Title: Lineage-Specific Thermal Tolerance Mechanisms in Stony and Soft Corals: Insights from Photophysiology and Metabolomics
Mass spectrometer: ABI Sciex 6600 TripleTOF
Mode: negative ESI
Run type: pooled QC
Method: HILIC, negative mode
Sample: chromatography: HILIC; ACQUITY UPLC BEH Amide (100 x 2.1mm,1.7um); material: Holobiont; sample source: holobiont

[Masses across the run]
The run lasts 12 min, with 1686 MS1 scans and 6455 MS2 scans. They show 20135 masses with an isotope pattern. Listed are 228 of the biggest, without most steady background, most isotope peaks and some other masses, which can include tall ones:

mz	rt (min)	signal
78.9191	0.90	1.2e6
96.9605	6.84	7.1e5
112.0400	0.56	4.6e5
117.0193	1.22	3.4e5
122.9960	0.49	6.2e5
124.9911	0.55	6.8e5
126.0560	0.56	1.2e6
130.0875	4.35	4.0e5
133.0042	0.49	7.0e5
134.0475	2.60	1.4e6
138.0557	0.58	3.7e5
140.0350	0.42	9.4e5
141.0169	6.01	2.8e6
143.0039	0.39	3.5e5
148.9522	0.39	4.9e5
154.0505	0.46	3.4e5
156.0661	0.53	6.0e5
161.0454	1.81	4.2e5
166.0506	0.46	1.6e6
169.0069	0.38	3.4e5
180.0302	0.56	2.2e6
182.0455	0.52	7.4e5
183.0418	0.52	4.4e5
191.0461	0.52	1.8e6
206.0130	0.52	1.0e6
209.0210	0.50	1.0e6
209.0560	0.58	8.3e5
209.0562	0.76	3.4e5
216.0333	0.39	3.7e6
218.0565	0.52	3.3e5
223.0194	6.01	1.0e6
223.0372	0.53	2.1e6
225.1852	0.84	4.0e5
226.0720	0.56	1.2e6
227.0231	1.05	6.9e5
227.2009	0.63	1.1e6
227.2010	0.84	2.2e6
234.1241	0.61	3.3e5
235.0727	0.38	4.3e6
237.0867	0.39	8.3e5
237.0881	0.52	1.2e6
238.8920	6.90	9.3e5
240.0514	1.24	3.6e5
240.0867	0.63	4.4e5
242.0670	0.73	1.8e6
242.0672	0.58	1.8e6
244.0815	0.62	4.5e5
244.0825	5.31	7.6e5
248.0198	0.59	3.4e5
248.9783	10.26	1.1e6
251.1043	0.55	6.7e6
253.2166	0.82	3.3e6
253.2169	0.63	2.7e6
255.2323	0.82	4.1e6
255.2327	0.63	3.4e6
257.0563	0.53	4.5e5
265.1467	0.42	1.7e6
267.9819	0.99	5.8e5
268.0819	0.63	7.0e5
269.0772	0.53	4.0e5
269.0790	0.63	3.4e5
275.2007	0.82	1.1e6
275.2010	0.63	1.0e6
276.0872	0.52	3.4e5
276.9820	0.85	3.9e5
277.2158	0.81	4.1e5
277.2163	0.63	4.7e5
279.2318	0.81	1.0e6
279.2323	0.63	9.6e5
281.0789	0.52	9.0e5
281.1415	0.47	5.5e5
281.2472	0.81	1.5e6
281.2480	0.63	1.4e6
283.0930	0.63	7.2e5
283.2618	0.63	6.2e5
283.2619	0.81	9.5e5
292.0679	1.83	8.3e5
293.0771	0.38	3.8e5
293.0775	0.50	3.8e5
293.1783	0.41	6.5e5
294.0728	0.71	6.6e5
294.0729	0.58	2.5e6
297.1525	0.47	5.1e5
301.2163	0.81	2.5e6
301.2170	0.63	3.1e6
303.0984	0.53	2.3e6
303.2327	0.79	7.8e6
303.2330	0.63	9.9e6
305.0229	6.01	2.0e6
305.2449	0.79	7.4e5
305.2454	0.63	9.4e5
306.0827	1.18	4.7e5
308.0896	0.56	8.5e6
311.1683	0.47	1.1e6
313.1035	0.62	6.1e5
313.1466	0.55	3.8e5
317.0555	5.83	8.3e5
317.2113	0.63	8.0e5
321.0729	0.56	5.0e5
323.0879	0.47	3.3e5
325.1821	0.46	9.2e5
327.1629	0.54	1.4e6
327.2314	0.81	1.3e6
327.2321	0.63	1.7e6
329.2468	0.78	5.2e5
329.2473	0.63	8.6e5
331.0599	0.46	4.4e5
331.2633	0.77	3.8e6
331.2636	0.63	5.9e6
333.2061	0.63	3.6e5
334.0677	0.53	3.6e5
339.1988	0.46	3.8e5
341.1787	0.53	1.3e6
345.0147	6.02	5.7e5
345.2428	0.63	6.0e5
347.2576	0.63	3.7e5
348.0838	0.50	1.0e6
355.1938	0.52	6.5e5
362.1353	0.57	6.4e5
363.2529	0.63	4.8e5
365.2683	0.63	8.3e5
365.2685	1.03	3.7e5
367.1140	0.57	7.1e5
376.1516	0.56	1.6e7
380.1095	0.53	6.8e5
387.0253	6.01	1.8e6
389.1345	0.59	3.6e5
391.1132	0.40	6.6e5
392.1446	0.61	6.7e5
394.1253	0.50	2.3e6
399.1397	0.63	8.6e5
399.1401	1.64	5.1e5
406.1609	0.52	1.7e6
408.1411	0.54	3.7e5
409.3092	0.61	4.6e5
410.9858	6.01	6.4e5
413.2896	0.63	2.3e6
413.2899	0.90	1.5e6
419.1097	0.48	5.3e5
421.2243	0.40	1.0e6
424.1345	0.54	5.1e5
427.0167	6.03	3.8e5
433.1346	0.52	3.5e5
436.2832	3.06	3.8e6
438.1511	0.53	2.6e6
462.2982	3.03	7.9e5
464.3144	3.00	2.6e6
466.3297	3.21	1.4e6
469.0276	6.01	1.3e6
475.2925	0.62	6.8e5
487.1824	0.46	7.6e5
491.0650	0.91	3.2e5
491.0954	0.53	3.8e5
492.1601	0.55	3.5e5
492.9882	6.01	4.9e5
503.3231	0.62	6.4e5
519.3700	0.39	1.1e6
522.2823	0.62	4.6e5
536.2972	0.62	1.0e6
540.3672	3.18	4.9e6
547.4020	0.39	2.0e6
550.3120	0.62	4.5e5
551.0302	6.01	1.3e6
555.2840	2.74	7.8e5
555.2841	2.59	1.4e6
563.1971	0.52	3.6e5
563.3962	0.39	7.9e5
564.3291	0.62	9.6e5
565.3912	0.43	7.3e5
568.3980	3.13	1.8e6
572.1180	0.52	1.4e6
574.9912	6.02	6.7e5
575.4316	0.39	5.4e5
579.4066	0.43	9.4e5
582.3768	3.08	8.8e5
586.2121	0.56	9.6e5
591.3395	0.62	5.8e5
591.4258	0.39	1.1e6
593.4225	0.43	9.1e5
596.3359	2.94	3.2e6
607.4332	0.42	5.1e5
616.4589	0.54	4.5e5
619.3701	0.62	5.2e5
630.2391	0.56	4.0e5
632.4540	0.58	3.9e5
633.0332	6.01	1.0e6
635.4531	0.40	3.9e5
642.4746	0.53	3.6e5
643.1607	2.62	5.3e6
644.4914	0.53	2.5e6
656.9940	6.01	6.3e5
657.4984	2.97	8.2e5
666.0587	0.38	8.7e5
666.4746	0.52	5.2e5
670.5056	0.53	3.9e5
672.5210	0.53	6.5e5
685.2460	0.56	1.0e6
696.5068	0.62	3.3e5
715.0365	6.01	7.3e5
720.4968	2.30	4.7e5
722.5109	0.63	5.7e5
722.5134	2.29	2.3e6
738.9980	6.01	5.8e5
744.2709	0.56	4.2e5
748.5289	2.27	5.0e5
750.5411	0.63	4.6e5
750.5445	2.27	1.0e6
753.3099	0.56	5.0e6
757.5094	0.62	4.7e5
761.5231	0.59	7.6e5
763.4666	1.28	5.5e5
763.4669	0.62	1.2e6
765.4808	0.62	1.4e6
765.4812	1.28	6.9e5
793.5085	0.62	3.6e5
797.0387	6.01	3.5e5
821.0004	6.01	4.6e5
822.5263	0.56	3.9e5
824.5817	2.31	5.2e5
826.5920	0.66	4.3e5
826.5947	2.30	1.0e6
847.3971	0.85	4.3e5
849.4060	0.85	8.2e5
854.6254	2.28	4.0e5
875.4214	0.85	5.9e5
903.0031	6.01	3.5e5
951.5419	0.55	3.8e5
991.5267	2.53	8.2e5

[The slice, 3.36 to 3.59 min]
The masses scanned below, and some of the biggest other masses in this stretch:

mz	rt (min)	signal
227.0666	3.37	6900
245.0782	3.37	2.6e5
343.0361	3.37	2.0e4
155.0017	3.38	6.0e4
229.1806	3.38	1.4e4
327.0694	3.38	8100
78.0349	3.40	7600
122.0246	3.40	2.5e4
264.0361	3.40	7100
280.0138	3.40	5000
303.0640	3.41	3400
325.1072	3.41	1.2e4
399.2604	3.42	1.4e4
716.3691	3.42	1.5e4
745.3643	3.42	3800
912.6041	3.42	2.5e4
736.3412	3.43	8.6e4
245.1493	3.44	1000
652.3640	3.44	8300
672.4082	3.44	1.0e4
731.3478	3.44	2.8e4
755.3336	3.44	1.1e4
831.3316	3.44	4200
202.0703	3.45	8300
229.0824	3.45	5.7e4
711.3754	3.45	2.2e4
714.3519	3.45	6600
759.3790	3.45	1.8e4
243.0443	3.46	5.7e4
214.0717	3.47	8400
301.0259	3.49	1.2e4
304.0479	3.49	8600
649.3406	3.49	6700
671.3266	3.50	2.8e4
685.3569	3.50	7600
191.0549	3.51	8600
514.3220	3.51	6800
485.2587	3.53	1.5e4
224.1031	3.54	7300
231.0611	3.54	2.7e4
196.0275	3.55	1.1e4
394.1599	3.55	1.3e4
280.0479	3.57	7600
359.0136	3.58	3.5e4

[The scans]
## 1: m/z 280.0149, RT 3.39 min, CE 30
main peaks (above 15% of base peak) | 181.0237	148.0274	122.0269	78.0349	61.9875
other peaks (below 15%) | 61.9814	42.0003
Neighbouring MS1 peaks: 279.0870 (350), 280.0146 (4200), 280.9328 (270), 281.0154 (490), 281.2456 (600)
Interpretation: By mass alone: 78.0349 C5H4N-. No formula scored well. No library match.

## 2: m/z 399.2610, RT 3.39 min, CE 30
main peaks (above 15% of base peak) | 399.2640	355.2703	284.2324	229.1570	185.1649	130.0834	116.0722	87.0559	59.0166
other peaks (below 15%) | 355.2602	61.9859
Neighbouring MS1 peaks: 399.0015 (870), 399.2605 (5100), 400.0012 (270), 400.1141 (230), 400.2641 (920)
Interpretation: Precursor loses CO2 to 355.2703. By mass alone: 116.0722 C5H10NO2-, 87.0559 C3H7N2O-. Ranked ion formulas (unconfirmed): C19H35N4O5-, score 0.18. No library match.

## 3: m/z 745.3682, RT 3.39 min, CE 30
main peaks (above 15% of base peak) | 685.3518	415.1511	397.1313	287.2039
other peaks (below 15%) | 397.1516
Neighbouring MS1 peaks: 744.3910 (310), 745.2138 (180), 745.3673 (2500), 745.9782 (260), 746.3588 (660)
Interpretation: Precursor loses C2H4O2 to 685.3518. Ranked ion formulas (unconfirmed): C40H58O11P-, score 0.27. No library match.

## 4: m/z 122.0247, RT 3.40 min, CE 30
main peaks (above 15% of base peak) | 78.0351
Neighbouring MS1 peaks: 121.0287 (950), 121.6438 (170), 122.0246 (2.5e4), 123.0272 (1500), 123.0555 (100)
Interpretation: C6H4NO2-; most likely C6H5NO2 as [M-H]-. No structure assigned. A better scan would help confirm this.
Possible structures for C6H5NO2 [M-H]- (probability):
- nicotinic acid, O=C(O)c1cccnc1: 0.47
- Isonicotinic acid, O=C(O)c1ccncc1: 0.06
- 2-hydroxyazepin-4-one, O=c1cccnc(O)c1: 0.06
- not listed: 0.41
Annotated peaks:
- 78.0351 C5H4N- loss of CO2

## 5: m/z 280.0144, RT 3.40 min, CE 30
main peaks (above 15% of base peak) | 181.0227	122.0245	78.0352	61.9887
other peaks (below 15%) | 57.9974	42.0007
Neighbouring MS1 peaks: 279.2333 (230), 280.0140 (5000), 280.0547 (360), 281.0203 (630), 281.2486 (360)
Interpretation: By mass alone: 78.0352 C5H4N-. No formula scored well. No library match.

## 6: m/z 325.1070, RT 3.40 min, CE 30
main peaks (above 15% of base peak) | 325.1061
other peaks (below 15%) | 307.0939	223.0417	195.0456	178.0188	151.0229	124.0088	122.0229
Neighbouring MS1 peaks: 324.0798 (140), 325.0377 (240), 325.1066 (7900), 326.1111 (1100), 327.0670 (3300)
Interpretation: [M-H]- of C11H22N2O7S, probably CC(C)(CO)C(O)C(=O)NCCC(=O)NCCS(=O)(=O)O. Class: Carboxylic acids and derivatives.
Possible structures for C11H22N2O7S [M-H]- (probability):
- CC(C)(CO)C(O)C(=O)NCCC(=O)NCCS(=O)(=O)O: 0.77
- not listed: 0.23
Annotated peaks:
- 124.0088 C2H6NO3S- taurine
- 151.0229 C8H7OS-
- 178.0188 C5H8NO4S- (piece *CCC(=O)NCCS(=O)(=O)O)
- 195.0456 C5H11N2O4S- (piece *NCCC(=O)NCCS(=O)(=O)O)
- 325.1061 precursor

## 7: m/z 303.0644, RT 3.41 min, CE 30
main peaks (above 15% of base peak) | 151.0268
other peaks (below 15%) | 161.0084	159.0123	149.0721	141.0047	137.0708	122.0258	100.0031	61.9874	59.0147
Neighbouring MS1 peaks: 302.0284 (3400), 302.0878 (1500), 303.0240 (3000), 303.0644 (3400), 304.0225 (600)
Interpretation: Tentative composition C11H15N2O6S-. This ion alone may not settle the call. The spectrum may be mixed.
Annotated peaks:
- 59.0147 C2H3O2-
- 100.0031 C3H2NO3-
- 122.0258 C6H4NO2- loss of C5H11NO4S
- 149.0721 C8H9N2O- loss of C3H6O5S
- 159.0123 C6H7O3S- loss of C5H8N2O3
- 161.0084 C5H5O6- loss of C6H10N2S

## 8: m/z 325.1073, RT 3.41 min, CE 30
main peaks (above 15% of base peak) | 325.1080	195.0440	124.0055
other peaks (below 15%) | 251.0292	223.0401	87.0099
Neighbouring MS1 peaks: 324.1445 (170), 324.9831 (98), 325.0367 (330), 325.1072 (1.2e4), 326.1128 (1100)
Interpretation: [M-H]- of C11H22N2O7S, probably CC(C)(CO)C(O)C(=O)NCCC(=O)NCCS(=O)(=O)O. Class: Carboxylic acids and derivatives.
Possible structures for C11H22N2O7S [M-H]- (probability):
- CC(C)(CO)C(O)C(=O)NCCC(=O)NCCS(=O)(=O)O: 0.78
- not listed: 0.22
Annotated peaks:
- 87.0099 C3H3O3-
- 195.0440 C5H11N2O4S- (piece *NCCC(=O)NCCS(=O)(=O)O)
- 223.0401 C6H11N2O5S- (piece *C(=O)NCCC(=O)NCCS(=O)(=O)O)
- 325.1080 precursor

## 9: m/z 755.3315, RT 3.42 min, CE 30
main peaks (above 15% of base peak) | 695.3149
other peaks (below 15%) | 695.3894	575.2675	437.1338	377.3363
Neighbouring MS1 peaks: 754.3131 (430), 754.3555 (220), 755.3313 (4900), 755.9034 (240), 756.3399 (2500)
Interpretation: Precursor loses C2H4O2 to 695.3149. Ranked ion formulas (unconfirmed): C46H47N2O8-, score 0.09. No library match.

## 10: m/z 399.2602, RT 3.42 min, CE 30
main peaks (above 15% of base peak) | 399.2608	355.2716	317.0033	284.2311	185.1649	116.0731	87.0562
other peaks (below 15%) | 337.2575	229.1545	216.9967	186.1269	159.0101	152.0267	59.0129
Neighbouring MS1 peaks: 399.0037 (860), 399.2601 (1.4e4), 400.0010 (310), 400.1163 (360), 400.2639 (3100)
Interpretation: Precursor loses CO2 to 355.2716. By mass alone: 116.0731 C5H10NO2-, 87.0562 C3H7N2O-, 59.0129 C2H3O2-. No formula scored well. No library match.

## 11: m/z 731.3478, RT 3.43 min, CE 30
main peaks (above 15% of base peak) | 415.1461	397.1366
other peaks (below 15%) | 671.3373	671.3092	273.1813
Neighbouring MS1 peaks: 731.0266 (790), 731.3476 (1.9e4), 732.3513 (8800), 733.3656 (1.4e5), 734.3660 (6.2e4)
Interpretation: Tentative composition C35H55O16-.
Annotated peaks:
- 397.1366 C15H25O12-
- 415.1461 C15H27O13-

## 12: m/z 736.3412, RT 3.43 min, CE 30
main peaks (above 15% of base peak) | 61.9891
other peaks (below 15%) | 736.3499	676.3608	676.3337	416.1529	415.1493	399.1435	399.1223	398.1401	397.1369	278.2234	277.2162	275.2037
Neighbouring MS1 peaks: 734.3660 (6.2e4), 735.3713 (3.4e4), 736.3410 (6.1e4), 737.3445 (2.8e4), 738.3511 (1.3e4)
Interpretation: Ranked ion formulas (unconfirmed): C30H60NO15P2-, score 0.38; C33H54NO17-, score 0.08. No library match.

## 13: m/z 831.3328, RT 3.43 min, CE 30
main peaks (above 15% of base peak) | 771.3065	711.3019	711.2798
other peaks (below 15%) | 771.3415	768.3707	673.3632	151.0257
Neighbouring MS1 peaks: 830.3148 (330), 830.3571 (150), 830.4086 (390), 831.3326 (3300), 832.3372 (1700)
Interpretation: Tentative composition C38H55O20-. A better scan would help confirm this.
Annotated peaks:
- 151.0257 C4H7O6-
- 711.3019 C31H51O18- loss of C7H4O2
- 771.3065 C36H51O18- loss of C2H4O2

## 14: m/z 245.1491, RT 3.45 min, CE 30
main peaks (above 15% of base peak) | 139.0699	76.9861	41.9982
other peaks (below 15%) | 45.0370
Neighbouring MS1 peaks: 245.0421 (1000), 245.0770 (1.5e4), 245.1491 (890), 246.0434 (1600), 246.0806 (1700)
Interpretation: C11H21N2O4-; most likely C11H22N2O4 as [M-H]-. No structure assigned. A better scan would help confirm this. The spectrum may be mixed.
Annotated peaks:
- 41.9982 CNO-

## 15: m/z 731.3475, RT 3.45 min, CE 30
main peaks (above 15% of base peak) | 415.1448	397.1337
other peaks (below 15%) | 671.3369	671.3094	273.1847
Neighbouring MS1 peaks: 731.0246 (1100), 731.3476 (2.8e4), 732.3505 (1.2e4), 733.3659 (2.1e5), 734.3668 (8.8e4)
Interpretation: Tentative composition C35H55O16-.
Annotated peaks:
- 273.1847 C18H25O2-
- 397.1337 C15H25O12-
- 415.1448 C15H27O13-

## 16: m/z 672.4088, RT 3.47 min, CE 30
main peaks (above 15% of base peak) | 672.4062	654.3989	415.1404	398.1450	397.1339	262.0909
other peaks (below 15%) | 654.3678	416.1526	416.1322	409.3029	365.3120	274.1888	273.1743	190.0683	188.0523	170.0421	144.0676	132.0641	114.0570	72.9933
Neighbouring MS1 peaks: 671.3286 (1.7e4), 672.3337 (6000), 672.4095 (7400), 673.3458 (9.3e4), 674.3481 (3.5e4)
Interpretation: Precursor loses H2O to 654.3989. By mass alone: 114.0570 C5H8NO2-, 72.9933 C2HO3-. No formula scored well. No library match.

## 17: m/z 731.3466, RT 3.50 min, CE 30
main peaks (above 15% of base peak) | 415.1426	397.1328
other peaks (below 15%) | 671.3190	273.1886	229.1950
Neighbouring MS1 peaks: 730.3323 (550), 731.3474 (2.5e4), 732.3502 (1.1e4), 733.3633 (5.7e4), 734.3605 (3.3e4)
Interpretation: Tentative composition C35H55O16-.
Annotated peaks:
- 415.1426 C15H27O13-

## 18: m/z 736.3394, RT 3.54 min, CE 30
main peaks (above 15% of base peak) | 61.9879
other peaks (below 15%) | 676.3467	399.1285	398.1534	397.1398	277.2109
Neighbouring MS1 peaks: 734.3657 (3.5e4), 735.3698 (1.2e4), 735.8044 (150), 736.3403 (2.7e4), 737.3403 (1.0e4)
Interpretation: Ranked ion formulas (unconfirmed): C44H51NO7P-, score 0.29. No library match.

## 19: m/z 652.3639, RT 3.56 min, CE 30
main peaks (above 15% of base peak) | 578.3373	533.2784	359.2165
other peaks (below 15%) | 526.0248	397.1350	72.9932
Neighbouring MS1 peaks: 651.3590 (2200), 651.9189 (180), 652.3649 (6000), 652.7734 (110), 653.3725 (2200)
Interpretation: Tentative composition C34H54NO11-.
Annotated peaks:
- 578.3373 C31H48NO9- loss of C3H6O2

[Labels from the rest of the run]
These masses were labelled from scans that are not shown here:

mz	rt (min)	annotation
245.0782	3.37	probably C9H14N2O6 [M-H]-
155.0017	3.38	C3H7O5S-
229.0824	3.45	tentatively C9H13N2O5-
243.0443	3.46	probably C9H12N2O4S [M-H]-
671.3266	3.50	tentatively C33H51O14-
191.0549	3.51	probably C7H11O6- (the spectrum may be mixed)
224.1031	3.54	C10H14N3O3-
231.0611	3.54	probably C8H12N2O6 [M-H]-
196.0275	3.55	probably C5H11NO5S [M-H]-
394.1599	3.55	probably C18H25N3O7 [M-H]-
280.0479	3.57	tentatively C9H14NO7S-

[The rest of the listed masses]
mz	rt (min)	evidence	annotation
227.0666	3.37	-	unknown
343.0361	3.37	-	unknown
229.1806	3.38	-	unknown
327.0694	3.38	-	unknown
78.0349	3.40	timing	probably an in-source fragment of the molecule that gives 122.0246 (C6H5NO2)
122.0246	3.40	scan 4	probably C6H5NO2 [M-H]-
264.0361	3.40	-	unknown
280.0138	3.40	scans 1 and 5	unknown
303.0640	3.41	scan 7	tentatively C11H15N2O6S- (the spectrum may be mixed)
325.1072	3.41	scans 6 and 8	likely CC(C)(CO)C(O)C(=O)NCCC(=O)NCCS(=O)(=O)O, C11H22N2O7S [M-H]-
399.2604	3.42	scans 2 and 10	unknown
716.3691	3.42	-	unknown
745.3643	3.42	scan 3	unknown
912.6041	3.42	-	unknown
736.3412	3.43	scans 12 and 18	unknown
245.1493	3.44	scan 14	probably C11H22N2O4 [M-H]- (the spectrum may be mixed)
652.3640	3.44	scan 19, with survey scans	probably an isotope peak of 651.3574, and not the ion that its scan alone suggests
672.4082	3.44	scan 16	unknown
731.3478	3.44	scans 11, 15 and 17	tentatively C35H55O16-
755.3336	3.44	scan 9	unknown
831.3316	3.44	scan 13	tentatively C38H55O20-
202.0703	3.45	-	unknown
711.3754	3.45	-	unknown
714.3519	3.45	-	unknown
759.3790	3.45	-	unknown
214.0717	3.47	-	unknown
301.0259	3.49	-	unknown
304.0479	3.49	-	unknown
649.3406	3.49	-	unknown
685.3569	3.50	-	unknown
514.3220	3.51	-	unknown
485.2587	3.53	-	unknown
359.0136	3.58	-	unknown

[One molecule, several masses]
- At 3.40 min, 2 masses probably come from one molecule, C6H5NO2: 122.0246 [M-H]- and 78.0349 fragment.